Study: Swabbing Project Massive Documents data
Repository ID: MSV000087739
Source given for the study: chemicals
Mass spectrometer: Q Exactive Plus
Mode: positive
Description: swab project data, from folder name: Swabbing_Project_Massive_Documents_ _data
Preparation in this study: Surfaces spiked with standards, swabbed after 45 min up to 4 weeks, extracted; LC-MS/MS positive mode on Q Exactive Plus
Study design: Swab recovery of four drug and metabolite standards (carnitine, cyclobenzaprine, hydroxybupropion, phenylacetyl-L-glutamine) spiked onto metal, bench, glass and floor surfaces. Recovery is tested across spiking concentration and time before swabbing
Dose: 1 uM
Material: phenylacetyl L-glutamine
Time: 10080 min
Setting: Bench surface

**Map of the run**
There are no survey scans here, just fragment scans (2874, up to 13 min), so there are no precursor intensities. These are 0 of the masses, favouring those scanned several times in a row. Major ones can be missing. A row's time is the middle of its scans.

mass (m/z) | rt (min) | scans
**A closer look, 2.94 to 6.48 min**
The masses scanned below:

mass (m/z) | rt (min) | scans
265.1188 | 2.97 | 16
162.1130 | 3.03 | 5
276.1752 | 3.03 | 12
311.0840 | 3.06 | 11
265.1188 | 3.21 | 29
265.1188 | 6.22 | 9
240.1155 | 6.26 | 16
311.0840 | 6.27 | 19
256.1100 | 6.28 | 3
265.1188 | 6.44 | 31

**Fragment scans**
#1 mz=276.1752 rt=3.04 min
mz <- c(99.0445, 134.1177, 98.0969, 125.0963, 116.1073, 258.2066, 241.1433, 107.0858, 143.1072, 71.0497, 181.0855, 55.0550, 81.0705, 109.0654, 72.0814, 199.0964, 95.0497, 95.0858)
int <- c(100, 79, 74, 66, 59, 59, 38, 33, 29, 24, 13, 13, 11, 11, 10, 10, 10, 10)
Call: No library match. No confident formula. Low-mass fragments fit 134.1177 C6H16NO2+, 98.0969 C6H12N+, 95.0858 C7H11+, 81.0705 C6H9+, 72.0814 C4H10N+, 71.0497 C4H7O+, 55.0550 C4H7+.

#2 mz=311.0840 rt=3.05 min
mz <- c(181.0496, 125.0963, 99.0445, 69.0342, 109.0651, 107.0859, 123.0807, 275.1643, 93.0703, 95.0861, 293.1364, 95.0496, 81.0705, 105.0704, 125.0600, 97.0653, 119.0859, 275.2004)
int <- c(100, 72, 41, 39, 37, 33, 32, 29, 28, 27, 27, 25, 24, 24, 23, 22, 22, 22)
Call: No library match. No confident formula. Low-mass fragments fit 119.0859 C9H11+, 107.0859 C8H11+, 105.0704 C8H9+, 95.0861 C7H11+, 93.0703 C7H9+, 81.0705 C6H9+, 69.0342 C4H5O+.

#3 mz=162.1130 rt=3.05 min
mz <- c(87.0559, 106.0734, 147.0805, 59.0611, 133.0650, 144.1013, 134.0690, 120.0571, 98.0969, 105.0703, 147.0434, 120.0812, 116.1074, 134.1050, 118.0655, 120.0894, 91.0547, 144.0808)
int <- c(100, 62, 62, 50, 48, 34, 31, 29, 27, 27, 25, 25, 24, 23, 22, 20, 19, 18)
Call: Ion formula C7H16NO3+; adduct and structure open. Some main peaks are unassigned, so the spectrum may be mixed.

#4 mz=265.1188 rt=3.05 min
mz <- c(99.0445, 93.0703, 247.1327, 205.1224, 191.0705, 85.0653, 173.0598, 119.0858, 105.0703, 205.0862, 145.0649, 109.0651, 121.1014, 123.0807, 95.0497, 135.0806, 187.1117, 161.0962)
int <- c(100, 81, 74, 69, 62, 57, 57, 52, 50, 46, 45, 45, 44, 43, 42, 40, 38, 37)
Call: Likely Phenylacetylglutamine, NC(=O)CCC(NC(=O)Cc1ccccc1)C(=O)O (C13H16N2O4, [M+H]+). This scan alone may not settle the call.
Candidates for C13H16N2O4 [M+H]+, with the chance of each:
Phenylacetylglutamine, NC(=O)CCC(NC(=O)Cc1ccccc1)C(=O)O, p=0.75
none of these, p=0.25
Peaks:
m/z 205.0862 C12H13O3+ loss of CH4N2O
m/z 191.0705 C11H11O3+ loss of C2H6N2O
m/z 173.0598 C11H9O2+ loss of C2H8N2O2
m/z 161.0962 C11H13O+ loss of C2H4N2O3
m/z 145.0649 C10H9O+ loss of C3H8N2O3
m/z 135.0806 C9H11O+ loss of C4H6N2O3
m/z 123.0807 C8H11O+ loss of C5H6N2O3
m/z 119.0858 C9H11+ loss of C4H6N2O4
m/z 109.0651 C7H9O+ loss of C6H8N2O3
m/z 105.0703 C8H9+ loss of C5H8N2O4
m/z 99.0445 C5H7O2+ loss of C8H10N2O2
m/z 95.0497 C6H7O+ loss of C7H10N2O3
m/z 93.0703 C7H9+ (*Cc1ccccc1)
m/z 85.0653 C5H9O+ loss of C8H8N2O3

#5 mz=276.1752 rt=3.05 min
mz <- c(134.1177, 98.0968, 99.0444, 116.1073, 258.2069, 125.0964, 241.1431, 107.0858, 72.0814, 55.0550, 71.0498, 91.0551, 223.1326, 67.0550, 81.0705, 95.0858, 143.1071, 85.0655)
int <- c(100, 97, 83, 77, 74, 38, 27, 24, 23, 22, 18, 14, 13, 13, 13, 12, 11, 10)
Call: Ion formula probably C20H22N+. This spectrum alone may not be enough to confirm it. Some main peaks are unassigned, so the spectrum may be mixed.

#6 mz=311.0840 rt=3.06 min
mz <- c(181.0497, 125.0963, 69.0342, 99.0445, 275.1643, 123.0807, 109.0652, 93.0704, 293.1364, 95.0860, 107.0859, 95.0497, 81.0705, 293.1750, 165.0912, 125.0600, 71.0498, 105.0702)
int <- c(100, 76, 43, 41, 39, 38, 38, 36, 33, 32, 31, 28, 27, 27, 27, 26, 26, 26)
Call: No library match. No confident formula. Low-mass fragments fit 107.0859 C8H11+, 105.0702 C8H9+, 95.0860 C7H11+, 93.0704 C7H9+, 81.0705 C6H9+, 71.0498 C4H7O+, 69.0342 C4H5O+.

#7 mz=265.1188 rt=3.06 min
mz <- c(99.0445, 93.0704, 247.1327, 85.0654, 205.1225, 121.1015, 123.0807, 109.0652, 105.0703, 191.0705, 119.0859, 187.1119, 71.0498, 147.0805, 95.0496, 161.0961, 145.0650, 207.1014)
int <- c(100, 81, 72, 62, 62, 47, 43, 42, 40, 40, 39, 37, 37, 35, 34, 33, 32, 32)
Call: Likely Phenylacetylglutamine, NC(=O)CCC(NC(=O)Cc1ccccc1)C(=O)O (C13H16N2O4, [M+H]+). This scan alone may not settle the call.
Candidates for C13H16N2O4 [M+H]+, with the chance of each:
Phenylacetylglutamine, NC(=O)CCC(NC(=O)Cc1ccccc1)C(=O)O, p=0.75
none of these, p=0.25
Peaks:
m/z 207.1014 C12H15O3+ loss of CH2N2O
m/z 191.0705 C11H11O3+ loss of C2H6N2O
m/z 161.0961 C11H13O+ loss of C2H4N2O3
m/z 147.0805 C10H11O+ loss of C3H6N2O3
m/z 145.0650 C10H9O+ loss of C3H8N2O3
m/z 123.0807 C8H11O+ loss of C5H6N2O3
m/z 119.0859 C9H11+ loss of C4H6N2O4
m/z 109.0652 C7H9O+ loss of C6H8N2O3
m/z 105.0703 C8H9+ loss of C5H8N2O4
m/z 99.0445 C5H7O2+ loss of C8H10N2O2
m/z 95.0496 C6H7O+ loss of C7H10N2O3
m/z 93.0704 C7H9+ (*Cc1ccccc1)
m/z 85.0654 C5H9O+ loss of C8H8N2O3
m/z 71.0498 C4H7O+ loss of C9H10N2O3

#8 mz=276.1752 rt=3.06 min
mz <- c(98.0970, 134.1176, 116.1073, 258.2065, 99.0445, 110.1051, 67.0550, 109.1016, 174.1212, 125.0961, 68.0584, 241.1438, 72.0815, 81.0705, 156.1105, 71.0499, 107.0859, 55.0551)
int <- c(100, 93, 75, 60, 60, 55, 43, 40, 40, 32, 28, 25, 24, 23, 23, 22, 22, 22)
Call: Ion formula probably C20H22N+. This spectrum alone may not be enough to confirm it. Some main peaks are unassigned, so the spectrum may be mixed.

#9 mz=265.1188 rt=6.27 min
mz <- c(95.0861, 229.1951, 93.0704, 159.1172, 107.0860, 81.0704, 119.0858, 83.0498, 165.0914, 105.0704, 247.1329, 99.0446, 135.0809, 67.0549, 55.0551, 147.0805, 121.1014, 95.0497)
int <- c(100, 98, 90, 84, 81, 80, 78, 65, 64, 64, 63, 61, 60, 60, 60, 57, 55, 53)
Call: Ion formula C13H17N2O4+; adduct and structure open. This scan alone may not settle the call.
Peaks:
m/z 165.0914 C10H13O2+ loss of C3H4N2O2
m/z 159.1172 C12H15+ loss of CH2N2O4
m/z 147.0805 C10H11O+ loss of C3H6N2O3
m/z 135.0809 C9H11O+ loss of C4H6N2O3
m/z 119.0858 C9H11+ loss of C4H6N2O4
m/z 107.0860 C8H11+ loss of C5H6N2O4
m/z 105.0704 C8H9+ loss of C5H8N2O4
m/z 99.0446 C5H7O2+ loss of C8H10N2O2
m/z 95.0861 C7H11+ loss of C6H6N2O4
m/z 95.0497 C6H7O+ loss of C7H10N2O3
m/z 93.0704 C7H9+ loss of C6H8N2O4
m/z 83.0498 C5H7O+ loss of C8H10N2O3
m/z 81.0704 C6H9+ loss of C7H8N2O4
m/z 67.0549 C5H7+ loss of C8H10N2O4
m/z 55.0551 C4H7+

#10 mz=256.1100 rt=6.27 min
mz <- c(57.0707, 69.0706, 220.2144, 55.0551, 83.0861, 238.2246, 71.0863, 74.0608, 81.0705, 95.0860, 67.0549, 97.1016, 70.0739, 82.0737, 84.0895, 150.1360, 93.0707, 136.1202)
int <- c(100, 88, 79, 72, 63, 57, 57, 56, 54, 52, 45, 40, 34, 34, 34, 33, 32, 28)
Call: Ion formula probably C13H19ClNO2+. This scan alone may not settle the call.
Peaks:
m/z 97.1016 C7H13+ loss of C6H6ClNO2
m/z 95.0860 C7H11+ loss of C6H8ClNO2
m/z 93.0707 C7H9+ loss of C6H10ClNO2
m/z 83.0861 C6H11+ loss of C7H8ClNO2
m/z 81.0705 C6H9+ loss of C7H10ClNO2
m/z 74.0608 C3H8NO+ loss of C10H11ClO
m/z 71.0863 C5H11+ loss of C8H8ClNO2
m/z 69.0706 C5H9+ loss of C8H10ClNO2
m/z 67.0549 C5H7+ loss of C8H12ClNO2
m/z 57.0707 C4H9+ loss of C9H10ClNO2
m/z 55.0551 C4H7+

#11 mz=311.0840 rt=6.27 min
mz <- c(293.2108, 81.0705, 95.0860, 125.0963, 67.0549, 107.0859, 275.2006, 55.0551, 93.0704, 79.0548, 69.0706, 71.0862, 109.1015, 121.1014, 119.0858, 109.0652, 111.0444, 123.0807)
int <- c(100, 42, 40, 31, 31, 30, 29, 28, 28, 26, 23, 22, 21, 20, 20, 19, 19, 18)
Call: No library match. No confident formula. Low-mass fragments fit 119.0858 C9H11+, 109.1015 C8H13+, 107.0859 C8H11+, 95.0860 C7H11+, 93.0704 C7H9+, 81.0705 C6H9+, 79.0548 C6H7+, 71.0862 C5H11+, 69.0706 C5H9+, 67.0549 C5H7+, 55.0551 C4H7+.

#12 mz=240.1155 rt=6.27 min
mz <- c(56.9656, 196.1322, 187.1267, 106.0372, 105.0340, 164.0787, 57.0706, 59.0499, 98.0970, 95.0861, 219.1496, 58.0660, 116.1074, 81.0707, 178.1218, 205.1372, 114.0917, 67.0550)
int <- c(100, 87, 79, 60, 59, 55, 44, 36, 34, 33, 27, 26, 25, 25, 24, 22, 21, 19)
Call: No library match. No confident formula. Low-mass fragments fit 98.0970 C6H12N+, 95.0861 C7H11+, 81.0707 C6H9+, 67.0550 C5H7+, 59.0499 C3H7O+, 58.0660 C3H8N+, 57.0706 C4H9+.

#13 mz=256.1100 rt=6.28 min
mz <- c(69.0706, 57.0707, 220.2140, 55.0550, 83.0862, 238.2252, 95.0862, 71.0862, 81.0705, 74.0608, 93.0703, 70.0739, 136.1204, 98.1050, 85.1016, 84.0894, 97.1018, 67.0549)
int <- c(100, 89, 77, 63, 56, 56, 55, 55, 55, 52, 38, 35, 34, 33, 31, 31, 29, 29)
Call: Ion formula probably C13H19ClNO2+. This scan alone may not settle the call.
Peaks:
m/z 97.1018 C7H13+ loss of C6H6ClNO2
m/z 95.0862 C7H11+ loss of C6H8ClNO2
m/z 93.0703 C7H9+ loss of C6H10ClNO2
m/z 85.1016 C6H13+ loss of C7H6ClNO2
m/z 83.0862 C6H11+ loss of C7H8ClNO2
m/z 81.0705 C6H9+ loss of C7H10ClNO2
m/z 74.0608 C3H8NO+ loss of C10H11ClO
m/z 71.0862 C5H11+ loss of C8H8ClNO2
m/z 69.0706 C5H9+ loss of C8H10ClNO2
m/z 67.0549 C5H7+ loss of C8H12ClNO2
m/z 57.0707 C4H9+ loss of C9H10ClNO2
m/z 55.0550 C4H7+

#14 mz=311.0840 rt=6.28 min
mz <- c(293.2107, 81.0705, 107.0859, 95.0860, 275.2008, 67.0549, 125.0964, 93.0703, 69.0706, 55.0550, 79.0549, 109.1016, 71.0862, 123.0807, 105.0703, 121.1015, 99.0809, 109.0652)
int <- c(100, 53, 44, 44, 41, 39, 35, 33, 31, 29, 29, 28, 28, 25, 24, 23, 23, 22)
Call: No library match. No confident formula. Low-mass fragments fit 109.1016 C8H13+, 107.0859 C8H11+, 105.0703 C8H9+, 95.0860 C7H11+, 93.0703 C7H9+, 81.0705 C6H9+, 79.0549 C6H7+, 71.0862 C5H11+, 69.0706 C5H9+, 67.0549 C5H7+, 55.0550 C4H7+.

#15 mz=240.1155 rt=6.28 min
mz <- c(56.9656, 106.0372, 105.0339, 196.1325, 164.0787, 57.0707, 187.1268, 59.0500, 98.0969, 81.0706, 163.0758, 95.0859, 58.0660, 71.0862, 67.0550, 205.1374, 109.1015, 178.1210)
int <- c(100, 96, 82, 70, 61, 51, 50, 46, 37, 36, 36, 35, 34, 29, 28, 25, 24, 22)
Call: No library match. No confident formula. Low-mass fragments fit 109.1015 C8H13+, 98.0969 C6H12N+, 95.0859 C7H11+, 81.0706 C6H9+, 71.0862 C5H11+, 67.0550 C5H7+, 59.0500 C3H7O+, 58.0660 C3H8N+, 57.0707 C4H9+.

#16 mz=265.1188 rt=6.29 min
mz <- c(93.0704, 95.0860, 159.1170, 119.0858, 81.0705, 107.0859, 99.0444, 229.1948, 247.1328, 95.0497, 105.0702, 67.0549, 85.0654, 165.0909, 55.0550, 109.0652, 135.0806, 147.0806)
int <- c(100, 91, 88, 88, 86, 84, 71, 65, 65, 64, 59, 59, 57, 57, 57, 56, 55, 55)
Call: Ion formula C13H17N2O4+; adduct and structure open. This scan alone may not settle the call.
Peaks:
m/z 165.0909 C10H13O2+ loss of C3H4N2O2
m/z 159.1170 C12H15+ loss of CH2N2O4
m/z 147.0806 C10H11O+ loss of C3H6N2O3
m/z 135.0806 C9H11O+ loss of C4H6N2O3
m/z 119.0858 C9H11+ loss of C4H6N2O4
m/z 109.0652 C7H9O+ loss of C6H8N2O3
m/z 107.0859 C8H11+ loss of C5H6N2O4
m/z 105.0702 C8H9+ loss of C5H8N2O4
m/z 99.0444 C5H7O2+ loss of C8H10N2O2
m/z 95.0860 C7H11+ loss of C6H6N2O4
m/z 95.0497 C6H7O+ loss of C7H10N2O3
m/z 93.0704 C7H9+ loss of C6H8N2O4
m/z 85.0654 C5H9O+ loss of C8H8N2O3
m/z 81.0705 C6H9+ loss of C7H8N2O4
m/z 67.0549 C5H7+ loss of C8H10N2O4
m/z 55.0550 C4H7+

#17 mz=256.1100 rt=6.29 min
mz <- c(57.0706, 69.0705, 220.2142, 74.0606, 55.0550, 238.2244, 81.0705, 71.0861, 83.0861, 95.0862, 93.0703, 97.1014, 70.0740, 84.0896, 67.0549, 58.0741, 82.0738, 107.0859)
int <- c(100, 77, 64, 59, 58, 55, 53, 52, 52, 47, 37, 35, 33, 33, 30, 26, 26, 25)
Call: Ion formula probably C13H19ClNO2+. This scan alone may not settle the call.
Peaks:
m/z 107.0859 C8H11+ loss of C5H8ClNO2
m/z 97.1014 C7H13+ loss of C6H6ClNO2
m/z 95.0862 C7H11+ loss of C6H8ClNO2
m/z 93.0703 C7H9+ loss of C6H10ClNO2
m/z 83.0861 C6H11+ loss of C7H8ClNO2
m/z 81.0705 C6H9+ loss of C7H10ClNO2
m/z 74.0606 C3H8NO+ loss of C10H11ClO
m/z 71.0861 C5H11+ loss of C8H8ClNO2
m/z 69.0705 C5H9+ loss of C8H10ClNO2
m/z 67.0549 C5H7+ loss of C8H12ClNO2
m/z 57.0706 C4H9+ loss of C9H10ClNO2
m/z 55.0550 C4H7+

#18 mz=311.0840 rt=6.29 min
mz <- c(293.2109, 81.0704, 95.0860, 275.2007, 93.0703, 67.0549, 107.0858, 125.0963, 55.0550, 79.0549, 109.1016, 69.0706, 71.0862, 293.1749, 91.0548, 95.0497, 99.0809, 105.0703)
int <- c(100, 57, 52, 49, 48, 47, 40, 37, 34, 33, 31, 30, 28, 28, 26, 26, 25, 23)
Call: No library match. No confident formula. Low-mass fragments fit 109.1016 C8H13+, 107.0858 C8H11+, 105.0703 C8H9+, 95.0860 C7H11+, 93.0703 C7H9+, 91.0548 C7H7+, 81.0704 C6H9+, 79.0549 C6H7+, 71.0862 C5H11+, 69.0706 C5H9+, 67.0549 C5H7+, 55.0550 C4H7+. Commonly read as 91.0548 (benzyl or tropylium), though other structures fit.

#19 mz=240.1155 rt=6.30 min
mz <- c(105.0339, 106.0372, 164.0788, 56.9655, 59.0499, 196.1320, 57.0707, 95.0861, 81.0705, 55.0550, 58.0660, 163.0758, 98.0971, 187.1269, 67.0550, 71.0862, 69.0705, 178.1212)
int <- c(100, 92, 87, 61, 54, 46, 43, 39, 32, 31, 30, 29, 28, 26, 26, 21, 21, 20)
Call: C13H19ClNO+; most likely C13H18ClNO as [M+H]+. No structure assigned. This scan alone may not settle the call.
Candidates for C13H18ClNO [M+H]+, with the chance of each:
N-(6-chlorohexyl)benzamide, O=C(NCCCCCCCl)c1ccccc1, p=0.21
N-butyl-N-(2-chloroethyl)benzamide, CCCCN(CCCl)C(=O)c1ccccc1, p=0.06
none of these, p=0.73
Peaks:
m/z 105.0339 C7H5O+ loss of C6H14ClN
m/z 98.0971 C6H12N+ loss of C7H7ClO
m/z 95.0861 C7H11+ loss of C6H8ClNO
m/z 81.0705 C6H9+ loss of C7H10ClNO
m/z 71.0862 C5H11+ loss of C8H8ClNO
m/z 69.0705 C5H9+ loss of C8H10ClNO
m/z 67.0550 C5H7+ loss of C8H12ClNO
m/z 59.0499 C3H7O+ loss of C10H12ClN
m/z 58.0660 C3H8N+ loss of C10H11ClO
m/z 57.0707 C4H9+ loss of C9H10ClNO
m/z 55.0550 C4H7+ loss of C9H12ClNO

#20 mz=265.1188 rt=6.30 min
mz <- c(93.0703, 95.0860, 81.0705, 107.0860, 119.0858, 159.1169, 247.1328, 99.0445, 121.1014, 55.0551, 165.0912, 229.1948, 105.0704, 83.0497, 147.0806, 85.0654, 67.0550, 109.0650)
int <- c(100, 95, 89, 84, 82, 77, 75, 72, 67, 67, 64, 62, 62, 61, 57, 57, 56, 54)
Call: Ion formula C13H17N2O4+; adduct and structure open. This scan alone may not settle the call.
Peaks:
m/z 165.0912 C10H13O2+ loss of C3H4N2O2
m/z 159.1169 C12H15+ loss of CH2N2O4
m/z 147.0806 C10H11O+ loss of C3H6N2O3
m/z 119.0858 C9H11+ loss of C4H6N2O4
m/z 109.0650 C7H9O+ loss of C6H8N2O3
m/z 107.0860 C8H11+ loss of C5H6N2O4
m/z 105.0704 C8H9+ loss of C5H8N2O4
m/z 99.0445 C5H7O2+ loss of C8H10N2O2
m/z 95.0860 C7H11+ loss of C6H6N2O4
m/z 93.0703 C7H9+ loss of C6H8N2O4
m/z 85.0654 C5H9O+ loss of C8H8N2O3
m/z 83.0497 C5H7O+ loss of C8H10N2O3
m/z 81.0705 C6H9+ loss of C7H8N2O4
m/z 67.0550 C5H7+ loss of C8H10N2O4
m/z 55.0551 C4H7+

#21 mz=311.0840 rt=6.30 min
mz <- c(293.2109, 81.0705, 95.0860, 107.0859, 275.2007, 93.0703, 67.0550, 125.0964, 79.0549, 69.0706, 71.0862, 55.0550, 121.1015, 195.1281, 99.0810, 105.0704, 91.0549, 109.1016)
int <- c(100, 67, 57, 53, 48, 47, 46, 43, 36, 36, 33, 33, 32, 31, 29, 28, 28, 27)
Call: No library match. No confident formula. Low-mass fragments fit 109.1016 C8H13+, 107.0859 C8H11+, 105.0704 C8H9+, 95.0860 C7H11+, 93.0703 C7H9+, 91.0549 C7H7+, 81.0705 C6H9+, 79.0549 C6H7+, 71.0862 C5H11+, 69.0706 C5H9+, 67.0550 C5H7+, 55.0550 C4H7+. Commonly read as 91.0549 (benzyl or tropylium), though other structures fit.

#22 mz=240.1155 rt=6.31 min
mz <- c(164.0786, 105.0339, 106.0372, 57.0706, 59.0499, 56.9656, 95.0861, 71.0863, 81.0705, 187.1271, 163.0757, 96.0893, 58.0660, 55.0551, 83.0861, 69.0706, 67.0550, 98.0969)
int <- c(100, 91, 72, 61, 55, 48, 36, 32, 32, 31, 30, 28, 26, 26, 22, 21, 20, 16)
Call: C13H19ClNO+; most likely C13H18ClNO as [M+H]+. No structure assigned. This scan alone may not settle the call.
Candidates for C13H18ClNO [M+H]+, with the chance of each:
N-(6-chlorohexyl)benzamide, O=C(NCCCCCCCl)c1ccccc1, p=0.24
N-butyl-N-(2-chloroethyl)benzamide, CCCCN(CCCl)C(=O)c1ccccc1, p=0.07
none of these, p=0.69
Peaks:
m/z 105.0339 C7H5O+ loss of C6H14ClN
m/z 98.0969 C6H12N+ loss of C7H7ClO
m/z 95.0861 C7H11+ loss of C6H8ClNO
m/z 83.0861 C6H11+ loss of C7H8ClNO
m/z 81.0705 C6H9+ loss of C7H10ClNO
m/z 71.0863 C5H11+ loss of C8H8ClNO
m/z 69.0706 C5H9+ loss of C8H10ClNO
m/z 67.0550 C5H7+ loss of C8H12ClNO
m/z 59.0499 C3H7O+ loss of C10H12ClN
m/z 58.0660 C3H8N+ loss of C10H11ClO
m/z 57.0706 C4H9+ loss of C9H10ClNO
m/z 55.0551 C4H7+ loss of C9H12ClNO

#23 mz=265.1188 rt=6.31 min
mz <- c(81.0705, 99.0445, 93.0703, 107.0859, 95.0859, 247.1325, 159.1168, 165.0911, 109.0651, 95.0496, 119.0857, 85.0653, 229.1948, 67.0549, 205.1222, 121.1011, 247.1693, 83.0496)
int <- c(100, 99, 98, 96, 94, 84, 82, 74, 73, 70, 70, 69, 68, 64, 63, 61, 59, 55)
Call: Ion formula C13H17N2O4+; adduct and structure open. This scan alone may not settle the call.
Peaks:
m/z 165.0911 C10H13O2+ loss of C3H4N2O2
m/z 159.1168 C12H15+ loss of CH2N2O4
m/z 119.0857 C9H11+ loss of C4H6N2O4
m/z 109.0651 C7H9O+ loss of C6H8N2O3
m/z 107.0859 C8H11+ loss of C5H6N2O4
m/z 99.0445 C5H7O2+ loss of C8H10N2O2
m/z 95.0859 C7H11+ loss of C6H6N2O4
m/z 95.0496 C6H7O+ loss of C7H10N2O3
m/z 93.0703 C7H9+ loss of C6H8N2O4
m/z 85.0653 C5H9O+ loss of C8H8N2O3
m/z 83.0496 C5H7O+ loss of C8H10N2O3
m/z 81.0705 C6H9+ loss of C7H8N2O4
m/z 67.0549 C5H7+ loss of C8H10N2O4

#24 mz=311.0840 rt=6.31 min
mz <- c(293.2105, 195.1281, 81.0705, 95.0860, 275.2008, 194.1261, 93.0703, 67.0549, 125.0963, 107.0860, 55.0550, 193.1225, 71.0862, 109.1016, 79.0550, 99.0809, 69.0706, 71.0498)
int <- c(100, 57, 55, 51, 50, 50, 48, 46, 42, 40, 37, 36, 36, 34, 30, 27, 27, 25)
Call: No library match. No confident formula. Low-mass fragments fit 109.1016 C8H13+, 107.0860 C8H11+, 95.0860 C7H11+, 93.0703 C7H9+, 81.0705 C6H9+, 79.0550 C6H7+, 71.0862 C5H11+, 71.0498 C4H7O+, 69.0706 C5H9+, 67.0549 C5H7+, 55.0550 C4H7+.

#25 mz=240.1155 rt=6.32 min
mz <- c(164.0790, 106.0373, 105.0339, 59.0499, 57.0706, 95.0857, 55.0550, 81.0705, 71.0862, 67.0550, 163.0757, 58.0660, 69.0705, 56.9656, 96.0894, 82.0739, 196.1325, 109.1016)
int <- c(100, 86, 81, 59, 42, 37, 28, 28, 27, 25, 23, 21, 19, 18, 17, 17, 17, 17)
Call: C13H19ClNO+; most likely C13H18ClNO as [M+H]+. No structure assigned. This scan alone may not settle the call.
Candidates for C13H18ClNO [M+H]+, with the chance of each:
N-(6-chlorohexyl)benzamide, O=C(NCCCCCCCl)c1ccccc1, p=0.21
N-butyl-N-(2-chloroethyl)benzamide, CCCCN(CCCl)C(=O)c1ccccc1, p=0.06
none of these, p=0.73
Peaks:
m/z 109.1016 C8H13+ loss of C5H6ClNO
m/z 105.0339 C7H5O+ loss of C6H14ClN
m/z 95.0857 C7H11+ loss of C6H8ClNO
m/z 81.0705 C6H9+ loss of C7H10ClNO
m/z 71.0862 C5H11+ loss of C8H8ClNO
m/z 69.0705 C5H9+ loss of C8H10ClNO
m/z 67.0550 C5H7+ loss of C8H12ClNO
m/z 59.0499 C3H7O+ loss of C10H12ClN
m/z 58.0660 C3H8N+ loss of C10H11ClO
m/z 57.0706 C4H9+ loss of C9H10ClNO
m/z 55.0550 C4H7+ loss of C9H12ClNO

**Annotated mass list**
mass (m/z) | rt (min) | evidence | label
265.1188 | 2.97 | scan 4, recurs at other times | likely Phenylacetylglutamine, C13H16N2O4 [M+H]+ (perhaps background, or a peak's tail)
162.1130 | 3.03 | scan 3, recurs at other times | probably C7H16NO3+ (the spectrum may be mixed) (perhaps background, or a peak's tail)
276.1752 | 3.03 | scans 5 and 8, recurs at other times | tentatively C20H22N+ (the spectrum may be mixed) (perhaps background, or a peak's tail)
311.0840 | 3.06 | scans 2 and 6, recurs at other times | unknown (perhaps background, or a peak's tail)
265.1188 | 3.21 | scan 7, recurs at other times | likely Phenylacetylglutamine, C13H16N2O4 [M+H]+ (perhaps background, or a peak's tail)
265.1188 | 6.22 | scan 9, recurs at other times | probably C13H17N2O4+ (perhaps background, or a peak's tail)
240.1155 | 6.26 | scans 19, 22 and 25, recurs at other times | probably C13H18ClNO [M+H]+ (perhaps background, or a peak's tail)
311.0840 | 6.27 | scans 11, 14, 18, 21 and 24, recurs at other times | unknown (perhaps background, or a peak's tail)
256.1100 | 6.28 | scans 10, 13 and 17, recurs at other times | tentatively C13H19ClNO2+ (perhaps background, or a peak's tail)
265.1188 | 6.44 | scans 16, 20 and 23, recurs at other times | probably C13H17N2O4+ (perhaps background, or a peak's tail)